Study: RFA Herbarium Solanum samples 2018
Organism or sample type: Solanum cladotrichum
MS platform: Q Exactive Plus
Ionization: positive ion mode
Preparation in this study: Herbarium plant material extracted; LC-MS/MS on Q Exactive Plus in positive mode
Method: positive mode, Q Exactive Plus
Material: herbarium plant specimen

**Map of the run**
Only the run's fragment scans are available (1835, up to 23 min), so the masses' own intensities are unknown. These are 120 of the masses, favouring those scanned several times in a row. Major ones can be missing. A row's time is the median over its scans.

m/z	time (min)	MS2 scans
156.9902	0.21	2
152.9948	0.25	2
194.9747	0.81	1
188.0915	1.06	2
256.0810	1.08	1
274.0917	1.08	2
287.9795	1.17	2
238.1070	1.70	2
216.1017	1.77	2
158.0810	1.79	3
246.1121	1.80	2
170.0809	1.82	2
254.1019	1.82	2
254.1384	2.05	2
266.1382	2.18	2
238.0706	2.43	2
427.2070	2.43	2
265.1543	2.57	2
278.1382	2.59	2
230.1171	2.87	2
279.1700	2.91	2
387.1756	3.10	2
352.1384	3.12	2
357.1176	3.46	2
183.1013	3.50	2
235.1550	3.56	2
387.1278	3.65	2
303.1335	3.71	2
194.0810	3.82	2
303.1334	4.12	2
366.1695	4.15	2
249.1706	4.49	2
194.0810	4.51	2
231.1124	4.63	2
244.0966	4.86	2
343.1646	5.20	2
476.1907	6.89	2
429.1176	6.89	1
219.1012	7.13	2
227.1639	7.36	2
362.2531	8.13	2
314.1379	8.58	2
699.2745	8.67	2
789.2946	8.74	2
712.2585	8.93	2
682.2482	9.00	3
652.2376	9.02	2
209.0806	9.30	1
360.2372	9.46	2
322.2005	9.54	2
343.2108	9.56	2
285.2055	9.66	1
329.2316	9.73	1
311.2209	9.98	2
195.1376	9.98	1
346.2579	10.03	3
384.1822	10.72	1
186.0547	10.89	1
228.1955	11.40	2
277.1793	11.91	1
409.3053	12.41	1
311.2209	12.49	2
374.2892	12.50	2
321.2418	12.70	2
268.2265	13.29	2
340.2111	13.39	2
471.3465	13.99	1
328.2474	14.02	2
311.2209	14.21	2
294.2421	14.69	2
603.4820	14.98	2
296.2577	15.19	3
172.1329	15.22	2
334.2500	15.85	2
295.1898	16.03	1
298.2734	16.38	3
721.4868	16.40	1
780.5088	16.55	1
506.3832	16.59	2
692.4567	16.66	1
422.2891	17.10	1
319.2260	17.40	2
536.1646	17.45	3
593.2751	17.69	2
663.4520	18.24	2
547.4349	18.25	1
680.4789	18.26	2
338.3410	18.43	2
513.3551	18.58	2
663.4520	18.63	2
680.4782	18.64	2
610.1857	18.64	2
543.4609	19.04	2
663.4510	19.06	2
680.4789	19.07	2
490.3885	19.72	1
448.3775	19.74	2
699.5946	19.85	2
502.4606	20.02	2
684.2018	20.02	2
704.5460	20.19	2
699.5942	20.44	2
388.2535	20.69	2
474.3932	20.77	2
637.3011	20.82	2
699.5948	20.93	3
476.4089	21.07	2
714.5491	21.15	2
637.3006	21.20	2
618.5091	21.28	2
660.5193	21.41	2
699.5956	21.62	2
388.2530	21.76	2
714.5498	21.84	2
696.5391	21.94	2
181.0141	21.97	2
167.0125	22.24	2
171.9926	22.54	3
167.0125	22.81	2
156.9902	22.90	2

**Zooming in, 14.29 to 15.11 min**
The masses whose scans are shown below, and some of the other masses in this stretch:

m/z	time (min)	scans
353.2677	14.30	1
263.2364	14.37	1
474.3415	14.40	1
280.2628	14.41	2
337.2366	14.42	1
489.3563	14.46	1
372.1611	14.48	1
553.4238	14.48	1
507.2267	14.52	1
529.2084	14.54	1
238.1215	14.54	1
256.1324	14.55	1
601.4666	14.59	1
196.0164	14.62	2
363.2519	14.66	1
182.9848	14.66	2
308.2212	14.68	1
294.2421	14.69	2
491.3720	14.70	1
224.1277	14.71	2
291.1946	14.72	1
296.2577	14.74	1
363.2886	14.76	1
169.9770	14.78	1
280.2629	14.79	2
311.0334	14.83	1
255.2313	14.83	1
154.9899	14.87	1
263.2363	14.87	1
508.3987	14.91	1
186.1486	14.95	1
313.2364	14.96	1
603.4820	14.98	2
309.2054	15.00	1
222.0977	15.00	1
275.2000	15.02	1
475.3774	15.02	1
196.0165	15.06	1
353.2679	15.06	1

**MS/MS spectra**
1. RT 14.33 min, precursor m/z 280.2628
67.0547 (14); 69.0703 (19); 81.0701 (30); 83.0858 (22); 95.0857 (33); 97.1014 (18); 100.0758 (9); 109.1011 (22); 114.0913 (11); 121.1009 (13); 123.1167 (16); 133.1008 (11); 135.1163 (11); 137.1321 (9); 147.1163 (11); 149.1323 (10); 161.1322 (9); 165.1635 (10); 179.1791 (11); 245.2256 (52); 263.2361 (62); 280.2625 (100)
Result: Likely the lipid FA 18:2 amide (C18H33NO, [M+H]+).
Annotated peaks:
m/z 280.2625 C18H34NO+ (precursor)
m/z 263.2361 C18H31O+ (loss of NH3)
m/z 245.2256 C18H29+ (loss of H2O + NH3)
m/z 179.1791 C13H23+
m/z 165.1635 C12H21+
m/z 149.1323 C11H17+
m/z 147.1163 C11H15+
m/z 137.1321 C10H17+
m/z 135.1163 C10H15+
m/z 133.1008 C10H13+
m/z 123.1167 C9H15+
m/z 121.1009 C9H13+
m/z 114.0913 C6H12NO+
m/z 109.1011 C8H13+
m/z 100.0758 C5H10NO+
m/z 97.1014 C7H13+
m/z 95.0857 C7H11+
m/z 83.0858 C6H11+
m/z 81.0701 C6H9+
m/z 69.0703 C5H9+
m/z 67.0547 C5H7+

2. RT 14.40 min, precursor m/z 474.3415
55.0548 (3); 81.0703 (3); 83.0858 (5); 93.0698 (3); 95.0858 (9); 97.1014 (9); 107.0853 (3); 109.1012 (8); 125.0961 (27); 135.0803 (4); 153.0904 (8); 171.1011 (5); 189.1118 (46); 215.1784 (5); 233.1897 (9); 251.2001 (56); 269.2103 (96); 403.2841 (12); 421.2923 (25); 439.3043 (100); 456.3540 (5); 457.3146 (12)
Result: Composition C25H48NO7+; not identified further.
Annotated peaks:
m/z 457.3146 C25H45O7+ (loss of NH3)
m/z 439.3043 C25H43O6+ (loss of H2O + NH3)
m/z 403.2841 C25H39O4+
m/z 269.2103 C16H29O3+
m/z 251.2001 C16H27O2+
m/z 233.1897 C16H25O+
m/z 215.1784 C16H23+
m/z 189.1118 C9H17O4+
m/z 171.1011 C9H15O3+
m/z 153.0904 C9H13O2+
m/z 125.0961 C8H13O+
m/z 109.1012 C8H13+
m/z 97.1014 C7H13+
m/z 95.0858 C7H11+
m/z 83.0858 C6H11+

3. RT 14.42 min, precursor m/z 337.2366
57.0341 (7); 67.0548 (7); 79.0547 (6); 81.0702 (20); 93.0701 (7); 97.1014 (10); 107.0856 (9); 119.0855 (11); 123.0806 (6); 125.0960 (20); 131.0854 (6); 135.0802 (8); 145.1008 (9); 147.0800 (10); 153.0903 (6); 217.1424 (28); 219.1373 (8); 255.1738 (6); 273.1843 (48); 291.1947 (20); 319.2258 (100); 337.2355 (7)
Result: Composition C20H33O4+; not identified further.
Annotated peaks:
m/z 337.2355 C20H33O4+ (precursor)
m/z 319.2258 C20H31O3+ (loss of H2O)
m/z 291.1947 C18H27O3+ (loss of C2H6O)
m/z 273.1843 C18H25O2+
m/z 255.1738 C18H23O+
m/z 219.1373 C14H19O2+
m/z 217.1424 C11H21O4+
m/z 153.0903 C9H13O2+
m/z 147.0800 C10H11O+
m/z 145.1008 C11H13+
m/z 135.0802 C9H11O+
m/z 131.0854 C10H11+
m/z 125.0960 C8H13O+
m/z 123.0806 C8H11O+
m/z 119.0855 C9H11+
m/z 107.0856 C8H11+
m/z 97.1014 C7H13+
m/z 93.0701 C7H9+
m/z 81.0702 C6H9+
m/z 79.0547 C6H7+
m/z 67.0548 C5H7+
m/z 57.0341 C3H5O+

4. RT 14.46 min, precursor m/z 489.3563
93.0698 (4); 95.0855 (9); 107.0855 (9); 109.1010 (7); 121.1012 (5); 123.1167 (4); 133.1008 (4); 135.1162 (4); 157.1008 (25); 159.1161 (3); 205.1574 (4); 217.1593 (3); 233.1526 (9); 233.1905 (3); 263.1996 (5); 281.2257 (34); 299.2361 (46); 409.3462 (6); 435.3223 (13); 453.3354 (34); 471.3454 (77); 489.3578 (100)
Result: Composition C30H49O5+; not identified further.
Annotated peaks:
m/z 489.3578 C30H49O5+ (precursor)
m/z 471.3454 C30H47O4+ (loss of H2O)
m/z 453.3354 C30H45O3+ (loss of 2 H2O)
m/z 409.3462 C29H45O+ (loss of CH4O4)
m/z 299.2361 C21H31O+
m/z 281.2257 C21H29+
m/z 263.1996 C17H27O2+
m/z 233.1905 C16H25O+
m/z 233.1526 C15H21O2+
m/z 217.1593 C15H21O+
m/z 205.1574 C14H21O+
m/z 159.1161 C12H15+
m/z 157.1008 C12H13+
m/z 135.1162 C10H15+
m/z 133.1008 C10H13+
m/z 123.1167 C9H15+
m/z 121.1012 C9H13+
m/z 109.1010 C8H13+
m/z 107.0855 C8H11+
m/z 95.0855 C7H11+
m/z 93.0698 C7H9+

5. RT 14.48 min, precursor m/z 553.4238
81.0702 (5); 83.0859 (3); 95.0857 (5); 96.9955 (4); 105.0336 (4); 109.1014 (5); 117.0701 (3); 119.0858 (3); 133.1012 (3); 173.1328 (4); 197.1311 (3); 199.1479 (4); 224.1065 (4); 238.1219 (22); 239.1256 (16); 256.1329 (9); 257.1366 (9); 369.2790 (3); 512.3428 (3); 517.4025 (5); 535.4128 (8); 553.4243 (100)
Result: Tentative composition C36H57O4+.

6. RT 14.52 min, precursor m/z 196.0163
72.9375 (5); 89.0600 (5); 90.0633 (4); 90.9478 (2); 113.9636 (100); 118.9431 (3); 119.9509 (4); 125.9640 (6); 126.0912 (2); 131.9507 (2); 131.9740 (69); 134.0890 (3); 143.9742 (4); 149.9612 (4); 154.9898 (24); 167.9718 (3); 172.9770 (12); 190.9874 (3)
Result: Reads as inorganic or metal-containing ion.

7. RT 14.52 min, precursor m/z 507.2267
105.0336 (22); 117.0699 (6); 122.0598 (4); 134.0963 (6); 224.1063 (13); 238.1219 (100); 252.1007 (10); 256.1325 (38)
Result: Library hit: Asperphenamate; C32H30N2O4; [M+H]+; O=C(NC(COC(=O)C(Cc1ccccc1)NC(=O)c1ccccc1)Cc1ccccc1)c1ccccc1.
Annotated peaks:
m/z 256.1325 C16H18NO2+
m/z 252.1007 C16H14NO2+
m/z 238.1219 C16H16NO+ from *CC(Cc1ccccc1)NC(=O)c1ccccc1
m/z 224.1063 C15H14NO+ from *C(Cc1ccccc1)NC(=O)c1ccccc1
m/z 134.0963 C9H12N+
m/z 117.0699 C9H9+
m/z 105.0336 C7H5O+ benzoyl

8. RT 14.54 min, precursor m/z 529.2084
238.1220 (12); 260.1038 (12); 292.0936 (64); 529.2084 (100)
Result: Appears at about the same time as scan 7, and together they fit one molecule, C32H30N2O4, as [M+H]+ there and [M+Na]+ here. [M+Na]+ of C32H30N2O4; best candidate, uncertain: Asperphenamate, O=C(NC(COC(=O)C(Cc1ccccc1)NC(=O)c1ccccc1)Cc1ccccc1)c1ccccc1.
Structure candidates for C32H30N2O4 [M+Na]+, most likely first:
Asperphenamate, O=C(NC(COC(=O)C(Cc1ccccc1)NC(=O)c1ccccc1)Cc1ccccc1)c1ccccc1 67%
Aurantiamide benzoate, O=C(NC(Cc1ccccc1)C(=O)NC(COC(=O)c1ccccc1)Cc1ccccc1)c1ccccc1 4%
something else 29%
Annotated peaks:
m/z 529.2084 C32H30N2NaO4+ (precursor)
m/z 292.0936 C16H15NNaO3+
m/z 260.1038 C16H15NNaO+
m/z 238.1220 C16H16NO+

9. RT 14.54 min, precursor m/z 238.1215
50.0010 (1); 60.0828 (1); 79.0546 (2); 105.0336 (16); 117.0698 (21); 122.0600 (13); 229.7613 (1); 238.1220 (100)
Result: [M+H]+ of C16H15NO; best candidate, uncertain: N-(2,3-dihydro-1H-inden-2-yl)benzamide, O=C(NC1Cc2ccccc2C1)c1ccccc1.
Structure candidates for C16H15NO [M+H]+, most likely first:
N-(2,3-dihydro-1H-inden-2-yl)benzamide, O=C(NC1Cc2ccccc2C1)c1ccccc1 68%
something else 32%
Annotated peaks:
m/z 238.1220 C16H16NO+ (precursor)
m/z 122.0600 C7H8NO+
m/z 117.0698 C9H9+
m/z 105.0336 C7H5O+
m/z 79.0546 C6H7+

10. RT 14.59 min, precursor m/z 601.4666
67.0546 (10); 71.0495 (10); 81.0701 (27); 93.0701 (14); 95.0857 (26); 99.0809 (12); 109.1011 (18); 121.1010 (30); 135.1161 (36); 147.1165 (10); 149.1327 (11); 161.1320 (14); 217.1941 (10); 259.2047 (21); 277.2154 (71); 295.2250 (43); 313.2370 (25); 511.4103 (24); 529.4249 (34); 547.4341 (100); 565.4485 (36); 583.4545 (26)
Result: Composition C34H65O8+; not identified further.
Annotated peaks:
m/z 583.4545 C34H63O7+ (loss of H2O)
m/z 547.4341 C34H59O5+ (loss of 3 H2O)
m/z 529.4249 C34H57O4+
m/z 313.2370 C18H33O4+
m/z 277.2154 C18H29O2+
m/z 259.2047 C18H27O+
m/z 217.1941 C16H25+
m/z 161.1320 C12H17+
m/z 149.1327 C11H17+
m/z 147.1165 C11H15+
m/z 135.1161 C10H15+
m/z 121.1010 C9H13+
m/z 109.1011 C8H13+
m/z 99.0809 C6H11O+
m/z 95.0857 C7H11+
m/z 93.0701 C7H9+
m/z 81.0701 C6H9+
m/z 71.0495 C4H7O+
m/z 67.0546 C5H7+

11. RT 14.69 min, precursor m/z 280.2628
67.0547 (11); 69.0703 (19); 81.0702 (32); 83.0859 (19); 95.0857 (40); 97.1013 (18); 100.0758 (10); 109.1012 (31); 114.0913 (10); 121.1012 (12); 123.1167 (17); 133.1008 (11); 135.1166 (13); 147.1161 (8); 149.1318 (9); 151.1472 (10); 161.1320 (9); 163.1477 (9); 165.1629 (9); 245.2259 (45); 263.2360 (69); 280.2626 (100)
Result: Likely the lipid FA 18:2 amide (C18H33NO, [M+H]+).
Annotated peaks:
m/z 280.2626 C18H34NO+ (precursor)
m/z 263.2360 C18H31O+ (loss of NH3)
m/z 245.2259 C18H29+ (loss of H2O + NH3)
m/z 165.1629 C12H21+
m/z 163.1477 C12H19+
m/z 151.1472 C11H19+
m/z 149.1318 C11H17+
m/z 147.1161 C11H15+
m/z 135.1166 C10H15+
m/z 133.1008 C10H13+
m/z 123.1167 C9H15+
m/z 121.1012 C9H13+
m/z 114.0913 C6H12NO+
m/z 109.1012 C8H13+
m/z 100.0758 C5H10NO+
m/z 97.1013 C7H13+
m/z 95.0857 C7H11+
m/z 83.0859 C6H11+
m/z 81.0702 C6H9+
m/z 69.0703 C5H9+
m/z 67.0547 C5H7+

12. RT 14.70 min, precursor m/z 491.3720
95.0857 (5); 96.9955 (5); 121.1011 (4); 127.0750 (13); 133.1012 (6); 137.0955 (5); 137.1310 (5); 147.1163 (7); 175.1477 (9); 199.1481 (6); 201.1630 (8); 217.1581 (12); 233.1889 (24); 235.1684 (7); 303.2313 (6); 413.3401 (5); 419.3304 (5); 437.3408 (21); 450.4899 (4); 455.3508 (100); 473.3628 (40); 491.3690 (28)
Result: Composition C30H51O5+; not identified further.
Annotated peaks:
m/z 491.3690 C30H51O5+ (precursor)
m/z 473.3628 C30H49O4+ (loss of H2O)
m/z 455.3508 C30H47O3+ (loss of 2 H2O)
m/z 437.3408 C30H45O2+ (loss of 3 H2O)
m/z 419.3304 C30H43O+
m/z 413.3401 C28H45O2+ (loss of C2H6O3)
m/z 303.2313 C20H31O2+
m/z 235.1684 C15H23O2+
m/z 233.1889 C16H25O+
m/z 217.1581 C15H21O+
m/z 201.1630 C15H21+
m/z 199.1481 C15H19+
m/z 175.1477 C13H19+
m/z 147.1163 C11H15+
m/z 137.0955 C9H13O+
m/z 133.1012 C10H13+
m/z 127.0750 C7H11O2+
m/z 121.1011 C9H13+
m/z 95.0857 C7H11+

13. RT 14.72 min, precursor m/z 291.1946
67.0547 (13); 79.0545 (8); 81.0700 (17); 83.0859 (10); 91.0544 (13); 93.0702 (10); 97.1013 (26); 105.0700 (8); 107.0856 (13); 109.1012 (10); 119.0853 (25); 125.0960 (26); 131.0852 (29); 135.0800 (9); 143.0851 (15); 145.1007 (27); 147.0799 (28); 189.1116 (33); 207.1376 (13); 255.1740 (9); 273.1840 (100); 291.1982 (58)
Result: Precursor loses H2O to 273.1840. Low-mass fragments fit 147.0799 C10H11O+, 145.1007 C11H13+, 143.0851 C11H11+, 135.0800 C9H11O+, 131.0852 C10H11+, 125.0960 C8H13O+, 119.0853 C9H11+, 109.1012 C8H13+, 107.0856 C8H11+, 105.0700 C8H9+, 97.1013 C7H13+, 93.0702 C7H9+, 91.0544 C7H7+, 83.0859 C6H11+, 81.0700 C6H9+, 79.0545 C6H7+.

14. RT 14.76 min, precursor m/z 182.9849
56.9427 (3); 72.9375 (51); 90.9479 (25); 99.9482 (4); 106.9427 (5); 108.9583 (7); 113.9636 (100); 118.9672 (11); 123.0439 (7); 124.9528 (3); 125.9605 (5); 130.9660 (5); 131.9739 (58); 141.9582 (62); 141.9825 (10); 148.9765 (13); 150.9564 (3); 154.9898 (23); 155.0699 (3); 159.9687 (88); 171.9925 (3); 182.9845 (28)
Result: Reads as inorganic or metal-containing ion.

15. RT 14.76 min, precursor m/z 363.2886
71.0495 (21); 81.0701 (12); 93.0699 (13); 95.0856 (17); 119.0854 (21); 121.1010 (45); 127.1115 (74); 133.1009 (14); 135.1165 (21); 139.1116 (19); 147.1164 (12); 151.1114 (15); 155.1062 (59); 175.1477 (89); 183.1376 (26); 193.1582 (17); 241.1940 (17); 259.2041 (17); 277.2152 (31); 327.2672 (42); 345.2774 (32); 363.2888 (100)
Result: Tentative composition C23H39O3+.
Annotated peaks:
m/z 363.2888 C23H39O3+ (precursor)
m/z 345.2774 C23H37O2+ (loss of H2O)
m/z 327.2672 C23H35O+ (loss of 2 H2O)
m/z 277.2152 C18H29O2+ (loss of C5H10O)
m/z 193.1582 C13H21O+
m/z 183.1376 C11H19O2+
m/z 175.1477 C13H19+
m/z 155.1062 C9H15O2+
m/z 151.1114 C10H15O+
m/z 147.1164 C11H15+
m/z 139.1116 C9H15O+
m/z 135.1165 C10H15+
m/z 133.1009 C10H13+
m/z 127.1115 C8H15O+
m/z 121.1010 C9H13+
m/z 119.0854 C9H11+
m/z 95.0856 C7H11+
m/z 93.0699 C7H9+
m/z 81.0701 C6H9+
m/z 71.0495 C4H7O+

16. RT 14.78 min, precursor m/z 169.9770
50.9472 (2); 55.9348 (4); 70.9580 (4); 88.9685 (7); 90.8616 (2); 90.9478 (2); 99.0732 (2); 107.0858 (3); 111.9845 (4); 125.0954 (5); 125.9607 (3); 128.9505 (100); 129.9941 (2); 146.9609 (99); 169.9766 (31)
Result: Reads as inorganic or metal-containing ion.

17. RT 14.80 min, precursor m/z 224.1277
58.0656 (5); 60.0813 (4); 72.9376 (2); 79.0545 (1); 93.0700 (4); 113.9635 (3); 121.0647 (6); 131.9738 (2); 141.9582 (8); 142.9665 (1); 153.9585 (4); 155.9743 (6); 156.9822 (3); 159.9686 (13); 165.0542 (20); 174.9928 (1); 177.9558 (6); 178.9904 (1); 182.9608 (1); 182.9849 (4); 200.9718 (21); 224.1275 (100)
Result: Tentative composition C12H18NO3+.

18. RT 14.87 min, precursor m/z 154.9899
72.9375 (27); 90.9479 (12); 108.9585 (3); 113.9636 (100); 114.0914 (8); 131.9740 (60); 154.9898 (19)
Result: Reads as inorganic or metal-containing ion.

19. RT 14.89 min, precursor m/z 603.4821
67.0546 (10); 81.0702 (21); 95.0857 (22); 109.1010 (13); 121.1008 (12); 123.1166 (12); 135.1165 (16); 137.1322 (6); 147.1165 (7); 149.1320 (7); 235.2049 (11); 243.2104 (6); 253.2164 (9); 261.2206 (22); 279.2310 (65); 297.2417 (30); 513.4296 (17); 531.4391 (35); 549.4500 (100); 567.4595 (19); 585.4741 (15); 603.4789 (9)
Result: Likely formula C34H66O8 ([M+H]+, ion C34H67O8+).
Annotated peaks:
m/z 603.4789 C34H67O8+ (precursor)
m/z 567.4595 C34H63O6+ (loss of 2 H2O)
m/z 549.4500 C34H61O5+ (loss of 3 H2O)
m/z 531.4391 C34H59O4+
m/z 513.4296 C34H57O3+
m/z 297.2417 C18H33O3+
m/z 279.2310 C18H31O2+
m/z 261.2206 C18H29O+
m/z 253.2164 C16H29O2+
m/z 243.2104 C18H27+
m/z 235.2049 C16H27O+
m/z 149.1320 C11H17+
m/z 147.1165 C11H15+
m/z 137.1322 C10H17+
m/z 135.1165 C10H15+
m/z 123.1166 C9H15+
m/z 121.1008 C9H13+
m/z 109.1010 C8H13+
m/z 95.0857 C7H11+
m/z 81.0702 C6H9+
m/z 67.0546 C5H7+

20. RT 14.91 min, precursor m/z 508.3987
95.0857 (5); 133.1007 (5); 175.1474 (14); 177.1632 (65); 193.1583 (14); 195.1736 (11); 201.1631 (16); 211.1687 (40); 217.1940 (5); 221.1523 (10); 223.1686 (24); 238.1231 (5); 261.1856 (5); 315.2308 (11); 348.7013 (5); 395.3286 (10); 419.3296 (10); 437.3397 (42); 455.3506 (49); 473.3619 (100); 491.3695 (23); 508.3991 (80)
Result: Tentative composition C30H54NO5+. The call may need more than this one scan.
Annotated peaks:
m/z 508.3991 C30H54NO5+ (precursor)
m/z 473.3619 C30H49O4+ (loss of H2O + NH3)
m/z 455.3506 C30H47O3+ (loss of 2 H2O + NH3)
m/z 437.3397 C30H45O2+
m/z 419.3296 C30H43O+
m/z 238.1231 C16H16NO+
m/z 223.1686 C14H23O2+
m/z 221.1523 C14H21O2+
m/z 217.1940 C16H25+
m/z 211.1687 C13H23O2+
m/z 201.1631 C15H21+
m/z 195.1736 C13H23O+
m/z 193.1583 C13H21O+
m/z 177.1632 C13H21+
m/z 175.1474 C13H19+
m/z 133.1007 C10H13+
m/z 95.0857 C7H11+

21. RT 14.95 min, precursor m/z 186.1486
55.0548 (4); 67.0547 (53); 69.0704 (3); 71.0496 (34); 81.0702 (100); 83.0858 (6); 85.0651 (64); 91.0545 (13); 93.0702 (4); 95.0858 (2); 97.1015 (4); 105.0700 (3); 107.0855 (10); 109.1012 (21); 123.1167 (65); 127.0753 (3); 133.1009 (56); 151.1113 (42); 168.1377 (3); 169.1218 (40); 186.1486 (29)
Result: Composition C10H20NO2+; not identified further.
Annotated peaks:
m/z 186.1486 C10H20NO2+ (precursor)
m/z 169.1218 C10H17O2+ (loss of NH3)
m/z 151.1113 C10H15O+ (loss of H2O + NH3)
m/z 133.1009 C10H13+ (loss of 2 H2O + NH3)
m/z 123.1167 C9H15+ (loss of CH5NO2)
m/z 109.1012 C8H13+ (loss of C2H7NO2)
m/z 107.0855 C8H11+
m/z 91.0545 C7H7+
m/z 85.0651 C5H9O+
m/z 83.0858 C6H11+
m/z 81.0702 C6H9+
m/z 71.0496 C4H7O+
m/z 67.0547 C5H7+

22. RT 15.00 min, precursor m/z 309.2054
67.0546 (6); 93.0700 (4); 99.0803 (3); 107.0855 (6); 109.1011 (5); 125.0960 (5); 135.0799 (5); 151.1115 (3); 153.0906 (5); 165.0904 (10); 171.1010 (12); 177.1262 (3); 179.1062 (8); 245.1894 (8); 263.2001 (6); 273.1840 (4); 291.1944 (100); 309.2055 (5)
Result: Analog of FA 18:3;O2; mass difference -2.0157, -H2. (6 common, 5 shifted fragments) Formula C18H28O4, [M+H]+. The formula is firmer than the structure.
Annotated peaks:
m/z 309.2055 C18H29O4+ (precursor)
m/z 291.1944 C18H27O3+ (loss of H2O)
m/z 273.1840 C18H25O2+ (loss of 2 H2O)
m/z 263.2001 C17H27O2+ (loss of CH2O2)
m/z 245.1894 C17H25O+ (loss of CH2O2 + H2O)
m/z 177.1262 C12H17O+
m/z 151.1115 C10H15O+
m/z 135.0799 C9H11O+
m/z 125.0960 C8H13O+
m/z 109.1011 C8H13+
m/z 107.0855 C8H11+
m/z 99.0803 C6H11O+
m/z 93.0700 C7H9+

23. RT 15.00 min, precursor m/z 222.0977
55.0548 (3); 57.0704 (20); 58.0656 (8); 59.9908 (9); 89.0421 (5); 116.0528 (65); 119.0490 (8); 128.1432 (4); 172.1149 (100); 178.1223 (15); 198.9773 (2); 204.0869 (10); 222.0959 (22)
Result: [M+H]+ of C9H19NOS2; best candidate, uncertain: hydroxy N,N-dibutylcarbamodithioate, CCCCN(CCCC)C(=S)SO. Likely class: Organonitrogen compounds.
Structure candidates for C9H19NOS2 [M+H]+, most likely first:
hydroxy N,N-dibutylcarbamodithioate, CCCCN(CCCC)C(=S)SO 59%
something else 41%
Annotated peaks:
m/z 222.0959 C9H20NOS2+ (precursor)
m/z 204.0869 C9H18NS2+ (loss of H2O)
m/z 172.1149 C9H18NS+ (loss of H2OS)
m/z 128.1432 C8H18N+ (loss of CH2OS2)
m/z 116.0528 C5H10NS+
m/z 89.0421 C4H9S+
m/z 59.9908 CH2NS+
m/z 58.0656 C3H8N+
m/z 57.0704 C4H9+

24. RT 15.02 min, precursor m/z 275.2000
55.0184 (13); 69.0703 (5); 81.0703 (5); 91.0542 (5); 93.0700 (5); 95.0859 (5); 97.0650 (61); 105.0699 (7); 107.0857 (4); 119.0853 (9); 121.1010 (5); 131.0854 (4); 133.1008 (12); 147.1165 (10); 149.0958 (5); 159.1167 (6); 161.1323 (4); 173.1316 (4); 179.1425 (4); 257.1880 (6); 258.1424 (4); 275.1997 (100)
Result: Composition C18H27O2+; not identified further.
Annotated peaks:
m/z 275.1997 C18H27O2+ (precursor)
m/z 179.1425 C12H19O+ (loss of C6H8O)
m/z 173.1316 C13H17+
m/z 161.1323 C12H17+
m/z 159.1167 C12H15+
m/z 149.0958 C10H13O+
m/z 147.1165 C11H15+
m/z 133.1008 C10H13+
m/z 131.0854 C10H11+
m/z 121.1010 C9H13+
m/z 119.0853 C9H11+
m/z 107.0857 C8H11+
m/z 105.0699 C8H9+
m/z 97.0650 C6H9O+
m/z 95.0859 C7H11+
m/z 93.0700 C7H9+
m/z 91.0542 C7H7+
m/z 81.0703 C6H9+
m/z 69.0703 C5H9+
m/z 55.0184 C3H3O+

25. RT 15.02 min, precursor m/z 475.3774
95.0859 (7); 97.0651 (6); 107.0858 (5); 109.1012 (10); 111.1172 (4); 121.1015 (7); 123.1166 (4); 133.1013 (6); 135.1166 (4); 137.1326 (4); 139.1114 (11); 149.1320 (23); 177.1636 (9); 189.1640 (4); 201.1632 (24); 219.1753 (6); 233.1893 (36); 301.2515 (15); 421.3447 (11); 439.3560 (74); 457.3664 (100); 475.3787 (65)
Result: Composition C30H51O4+; not identified further.
Annotated peaks:
m/z 475.3787 C30H51O4+ (precursor)
m/z 457.3664 C30H49O3+ (loss of H2O)
m/z 439.3560 C30H47O2+ (loss of 2 H2O)
m/z 421.3447 C30H45O+ (loss of 3 H2O)
m/z 301.2515 C21H33O+
m/z 233.1893 C16H25O+
m/z 201.1632 C15H21+
m/z 177.1636 C13H21+
m/z 149.1320 C11H17+
m/z 139.1114 C9H15O+
m/z 137.1326 C10H17+
m/z 133.1013 C10H13+
m/z 123.1166 C9H15+
m/z 121.1015 C9H13+
m/z 111.1172 C8H15+
m/z 109.1012 C8H13+
m/z 107.0858 C8H11+
m/z 97.0651 C6H9O+
m/z 95.0859 C7H11+

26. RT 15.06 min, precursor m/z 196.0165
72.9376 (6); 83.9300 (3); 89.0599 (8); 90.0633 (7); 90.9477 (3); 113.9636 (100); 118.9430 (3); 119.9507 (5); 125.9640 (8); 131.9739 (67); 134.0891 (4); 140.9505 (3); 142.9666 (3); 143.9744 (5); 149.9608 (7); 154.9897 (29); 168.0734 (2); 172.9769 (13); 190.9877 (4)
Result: Reads as inorganic or metal-containing ion.

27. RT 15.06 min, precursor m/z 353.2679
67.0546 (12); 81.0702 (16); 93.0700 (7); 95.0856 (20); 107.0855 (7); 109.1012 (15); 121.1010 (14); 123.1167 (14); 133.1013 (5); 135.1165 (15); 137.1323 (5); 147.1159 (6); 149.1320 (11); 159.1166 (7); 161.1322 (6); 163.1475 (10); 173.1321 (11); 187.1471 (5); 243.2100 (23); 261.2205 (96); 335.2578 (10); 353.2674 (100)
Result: Composition C21H37O4+; not identified further.
Annotated peaks:
m/z 353.2674 C21H37O4+ (precursor)
m/z 335.2578 C21H35O3+ (loss of H2O)
m/z 261.2205 C18H29O+ (loss of C3H8O3)
m/z 243.2100 C18H27+
m/z 187.1471 C14H19+
m/z 173.1321 C13H17+
m/z 163.1475 C12H19+
m/z 161.1322 C12H17+
m/z 159.1166 C12H15+
m/z 149.1320 C11H17+
m/z 147.1159 C11H15+
m/z 137.1323 C10H17+
m/z 135.1165 C10H15+
m/z 133.1013 C10H13+
m/z 123.1167 C9H15+
m/z 121.1010 C9H13+
m/z 109.1012 C8H13+
m/z 107.0855 C8H11+
m/z 95.0856 C7H11+
m/z 93.0700 C7H9+
m/z 81.0702 C6H9+
m/z 67.0546 C5H7+

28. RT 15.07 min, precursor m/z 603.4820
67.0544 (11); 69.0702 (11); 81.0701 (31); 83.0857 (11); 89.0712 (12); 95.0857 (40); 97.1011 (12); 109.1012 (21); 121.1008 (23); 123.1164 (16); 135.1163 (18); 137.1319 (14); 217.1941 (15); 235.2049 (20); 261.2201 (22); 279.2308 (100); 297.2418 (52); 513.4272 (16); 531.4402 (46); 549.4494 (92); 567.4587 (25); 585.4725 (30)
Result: Likely formula C34H66O8 ([M+H]+, ion C34H67O8+).
Annotated peaks:
m/z 585.4725 C34H65O7+ (loss of H2O)
m/z 549.4494 C34H61O5+ (loss of 3 H2O)
m/z 531.4402 C34H59O4+
m/z 297.2418 C18H33O3+
m/z 279.2308 C18H31O2+
m/z 261.2201 C18H29O+
m/z 235.2049 C16H27O+
m/z 217.1941 C16H25+
m/z 137.1319 C10H17+
m/z 135.1163 C10H15+
m/z 123.1164 C9H15+
m/z 121.1008 C9H13+
m/z 109.1012 C8H13+
m/z 97.1011 C7H13+
m/z 95.0857 C7H11+
m/z 83.0857 C6H11+
m/z 81.0701 C6H9+
m/z 69.0702 C5H9+
m/z 67.0544 C5H7+

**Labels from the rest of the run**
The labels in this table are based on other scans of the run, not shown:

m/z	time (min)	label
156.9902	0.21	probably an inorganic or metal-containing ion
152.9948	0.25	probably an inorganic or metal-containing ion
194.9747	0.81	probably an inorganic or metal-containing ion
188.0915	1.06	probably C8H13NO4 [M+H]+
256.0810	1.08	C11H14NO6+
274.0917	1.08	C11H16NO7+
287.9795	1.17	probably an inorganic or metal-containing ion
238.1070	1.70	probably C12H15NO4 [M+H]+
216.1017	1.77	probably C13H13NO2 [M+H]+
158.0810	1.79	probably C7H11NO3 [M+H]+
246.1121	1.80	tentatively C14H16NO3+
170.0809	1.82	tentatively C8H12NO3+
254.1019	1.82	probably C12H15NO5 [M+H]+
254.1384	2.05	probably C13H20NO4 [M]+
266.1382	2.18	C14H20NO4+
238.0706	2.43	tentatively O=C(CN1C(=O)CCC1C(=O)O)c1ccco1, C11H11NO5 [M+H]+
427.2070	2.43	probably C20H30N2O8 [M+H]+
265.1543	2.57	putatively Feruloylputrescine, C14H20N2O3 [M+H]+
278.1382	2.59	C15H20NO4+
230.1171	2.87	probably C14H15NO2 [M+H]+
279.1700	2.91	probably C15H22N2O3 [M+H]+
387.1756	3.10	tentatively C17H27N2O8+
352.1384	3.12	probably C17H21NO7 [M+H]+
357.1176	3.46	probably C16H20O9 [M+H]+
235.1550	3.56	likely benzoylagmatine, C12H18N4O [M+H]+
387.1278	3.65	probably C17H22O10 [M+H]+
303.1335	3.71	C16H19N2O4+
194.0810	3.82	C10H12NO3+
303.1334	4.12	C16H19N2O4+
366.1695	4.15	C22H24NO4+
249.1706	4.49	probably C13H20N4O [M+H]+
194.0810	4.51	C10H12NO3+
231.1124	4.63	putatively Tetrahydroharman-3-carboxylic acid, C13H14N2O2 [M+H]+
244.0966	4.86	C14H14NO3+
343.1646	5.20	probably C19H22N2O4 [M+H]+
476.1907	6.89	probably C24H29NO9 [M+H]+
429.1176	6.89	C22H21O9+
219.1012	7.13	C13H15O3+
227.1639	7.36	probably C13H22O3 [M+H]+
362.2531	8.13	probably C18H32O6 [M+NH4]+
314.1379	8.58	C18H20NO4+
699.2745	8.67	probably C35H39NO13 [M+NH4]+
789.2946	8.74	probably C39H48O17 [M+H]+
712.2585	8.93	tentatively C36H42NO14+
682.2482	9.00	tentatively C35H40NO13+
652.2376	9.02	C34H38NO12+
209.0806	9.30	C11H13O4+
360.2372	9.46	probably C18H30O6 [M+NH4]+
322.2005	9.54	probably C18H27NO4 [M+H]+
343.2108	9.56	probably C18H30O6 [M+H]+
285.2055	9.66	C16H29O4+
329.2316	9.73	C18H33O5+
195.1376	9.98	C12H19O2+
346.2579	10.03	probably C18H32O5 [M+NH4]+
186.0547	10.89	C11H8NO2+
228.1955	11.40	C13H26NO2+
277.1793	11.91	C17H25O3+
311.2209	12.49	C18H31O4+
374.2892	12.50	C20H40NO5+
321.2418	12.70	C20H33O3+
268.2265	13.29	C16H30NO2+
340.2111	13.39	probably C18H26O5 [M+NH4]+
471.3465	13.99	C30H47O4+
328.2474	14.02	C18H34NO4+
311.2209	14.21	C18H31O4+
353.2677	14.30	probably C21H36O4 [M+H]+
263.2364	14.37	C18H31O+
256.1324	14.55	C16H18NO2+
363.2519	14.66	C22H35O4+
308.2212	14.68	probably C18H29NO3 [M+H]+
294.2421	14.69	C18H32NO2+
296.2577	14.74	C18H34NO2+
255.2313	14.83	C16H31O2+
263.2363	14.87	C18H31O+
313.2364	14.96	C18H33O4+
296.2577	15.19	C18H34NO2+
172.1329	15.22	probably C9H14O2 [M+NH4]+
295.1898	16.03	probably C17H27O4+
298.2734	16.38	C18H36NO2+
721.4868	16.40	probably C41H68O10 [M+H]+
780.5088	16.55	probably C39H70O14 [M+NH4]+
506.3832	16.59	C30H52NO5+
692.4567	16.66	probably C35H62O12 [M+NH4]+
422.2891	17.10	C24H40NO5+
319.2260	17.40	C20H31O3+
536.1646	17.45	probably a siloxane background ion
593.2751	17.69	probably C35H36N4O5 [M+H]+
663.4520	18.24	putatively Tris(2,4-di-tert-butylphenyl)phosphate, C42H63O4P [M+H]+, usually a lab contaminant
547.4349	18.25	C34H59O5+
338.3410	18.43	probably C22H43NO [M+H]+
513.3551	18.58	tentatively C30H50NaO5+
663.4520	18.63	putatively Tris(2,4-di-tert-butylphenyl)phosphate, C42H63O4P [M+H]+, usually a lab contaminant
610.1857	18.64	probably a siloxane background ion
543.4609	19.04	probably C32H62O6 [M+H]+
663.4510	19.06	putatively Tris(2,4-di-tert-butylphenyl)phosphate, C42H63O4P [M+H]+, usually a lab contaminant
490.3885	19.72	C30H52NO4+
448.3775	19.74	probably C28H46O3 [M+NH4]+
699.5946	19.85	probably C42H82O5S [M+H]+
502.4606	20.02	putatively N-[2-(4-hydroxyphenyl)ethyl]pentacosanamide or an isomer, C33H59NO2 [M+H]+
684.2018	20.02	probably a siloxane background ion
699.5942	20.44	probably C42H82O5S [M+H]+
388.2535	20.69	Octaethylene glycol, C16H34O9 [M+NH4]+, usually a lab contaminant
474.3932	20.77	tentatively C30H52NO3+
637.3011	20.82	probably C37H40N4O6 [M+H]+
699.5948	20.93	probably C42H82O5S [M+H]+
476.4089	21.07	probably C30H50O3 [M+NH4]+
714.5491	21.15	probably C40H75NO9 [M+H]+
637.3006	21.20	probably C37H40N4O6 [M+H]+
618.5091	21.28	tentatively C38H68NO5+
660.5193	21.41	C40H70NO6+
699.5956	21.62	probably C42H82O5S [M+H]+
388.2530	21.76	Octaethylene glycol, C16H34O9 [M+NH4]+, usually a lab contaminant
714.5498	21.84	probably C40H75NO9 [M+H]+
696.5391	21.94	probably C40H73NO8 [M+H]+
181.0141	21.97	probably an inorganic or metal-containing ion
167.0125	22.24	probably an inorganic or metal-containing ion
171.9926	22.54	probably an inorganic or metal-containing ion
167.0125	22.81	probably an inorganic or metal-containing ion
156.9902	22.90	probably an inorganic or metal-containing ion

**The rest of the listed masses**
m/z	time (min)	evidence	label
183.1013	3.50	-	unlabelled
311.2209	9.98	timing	probably [M+H-H2O]+ of the molecule that gives 346.2579 (C18H32O5)
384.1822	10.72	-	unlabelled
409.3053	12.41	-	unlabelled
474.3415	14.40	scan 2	C25H48NO7+
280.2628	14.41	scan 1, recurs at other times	likely FA 18:2 amide, C18H33NO [M+H]+ (perhaps background, or a peak's tail)
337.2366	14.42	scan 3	C20H33O4+
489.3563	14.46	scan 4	C30H49O5+
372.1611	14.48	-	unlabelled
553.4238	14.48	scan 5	tentatively C36H57O4+
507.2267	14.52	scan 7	putatively Asperphenamate, C32H30N2O4 [M+H]+
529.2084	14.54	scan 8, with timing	probably [M+Na]+ of the molecule that gives 507.2267 (putatively Asperphenamate)
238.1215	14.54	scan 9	tentatively N-(2,3-dihydro-1H-inden-2-yl)benzamide, C16H15NO [M+H]+
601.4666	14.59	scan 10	C34H65O8+
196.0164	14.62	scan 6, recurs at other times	probably an inorganic or metal-containing ion (perhaps background, or a peak's tail)
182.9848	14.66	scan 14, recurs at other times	probably an inorganic or metal-containing ion (perhaps background, or a peak's tail)
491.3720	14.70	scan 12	C30H51O5+
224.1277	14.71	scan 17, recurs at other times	tentatively C12H18NO3+ (perhaps background, or a peak's tail)
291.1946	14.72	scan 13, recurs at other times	unlabelled (perhaps background, or a peak's tail)
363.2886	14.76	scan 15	tentatively C23H39O3+
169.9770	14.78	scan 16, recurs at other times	probably an inorganic or metal-containing ion (perhaps background, or a peak's tail)
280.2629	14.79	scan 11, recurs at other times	likely FA 18:2 amide, C18H33NO [M+H]+ (perhaps background, or a peak's tail)
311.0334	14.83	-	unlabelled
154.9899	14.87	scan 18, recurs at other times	probably an inorganic or metal-containing ion (perhaps background, or a peak's tail)
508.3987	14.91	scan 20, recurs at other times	tentatively C30H54NO5+ (perhaps background, or a peak's tail)
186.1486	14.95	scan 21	C10H20NO2+
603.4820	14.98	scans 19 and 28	probably C34H66O8 [M+H]+
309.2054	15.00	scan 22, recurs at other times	probably C18H28O4 [M+H]+ (perhaps background, or a peak's tail)
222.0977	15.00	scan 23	tentatively hydroxy N,N-dibutylcarbamodithioate, C9H19NOS2 [M+H]+, usually a lab contaminant
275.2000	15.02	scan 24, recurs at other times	C18H27O2+ (perhaps background, or a peak's tail)
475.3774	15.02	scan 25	C30H51O4+
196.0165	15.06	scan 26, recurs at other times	probably an inorganic or metal-containing ion (perhaps background, or a peak's tail)
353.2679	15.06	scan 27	C21H37O4+
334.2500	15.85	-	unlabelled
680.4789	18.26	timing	probably [M+NH4]+ of the molecule that gives 663.4520 (putatively Tris(2,4-di-tert-butylphenyl)phosphate), usually a lab contaminant
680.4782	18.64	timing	probably [M+NH4]+ of the molecule that gives 663.4520 (putatively Tris(2,4-di-tert-butylphenyl)phosphate), usually a lab contaminant
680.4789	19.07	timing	probably [M+NH4]+ of the molecule that gives 663.4510 (putatively Tris(2,4-di-tert-butylphenyl)phosphate), usually a lab contaminant
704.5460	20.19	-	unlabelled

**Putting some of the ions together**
- At 10.03 min, 2 masses probably come from one molecule, C18H32O5: 346.2579 [M+NH4]+ and 311.2209 [M+H-H2O]+.
- At 14.52 min, 2 masses probably come from one molecule, putatively Asperphenamate (C32H30N2O4): 507.2267 [M+H]+ and 529.2084 [M+Na]+.
- At 18.24 min, 2 masses probably come from one molecule, putatively Tris(2,4-di-tert-butylphenyl)phosphate (C42H63O4P), usually a lab contaminant: 663.4520 [M+H]+ and 680.4789 [M+NH4]+.
- At 18.63 min, 2 masses probably come from one molecule, putatively Tris(2,4-di-tert-butylphenyl)phosphate (C42H63O4P), usually a lab contaminant: 663.4520 [M+H]+ and 680.4782 [M+NH4]+.
- At 19.06 min, 2 masses probably come from one molecule, putatively Tris(2,4-di-tert-butylphenyl)phosphate (C42H63O4P), usually a lab contaminant: 663.4510 [M+H]+ and 680.4789 [M+NH4]+.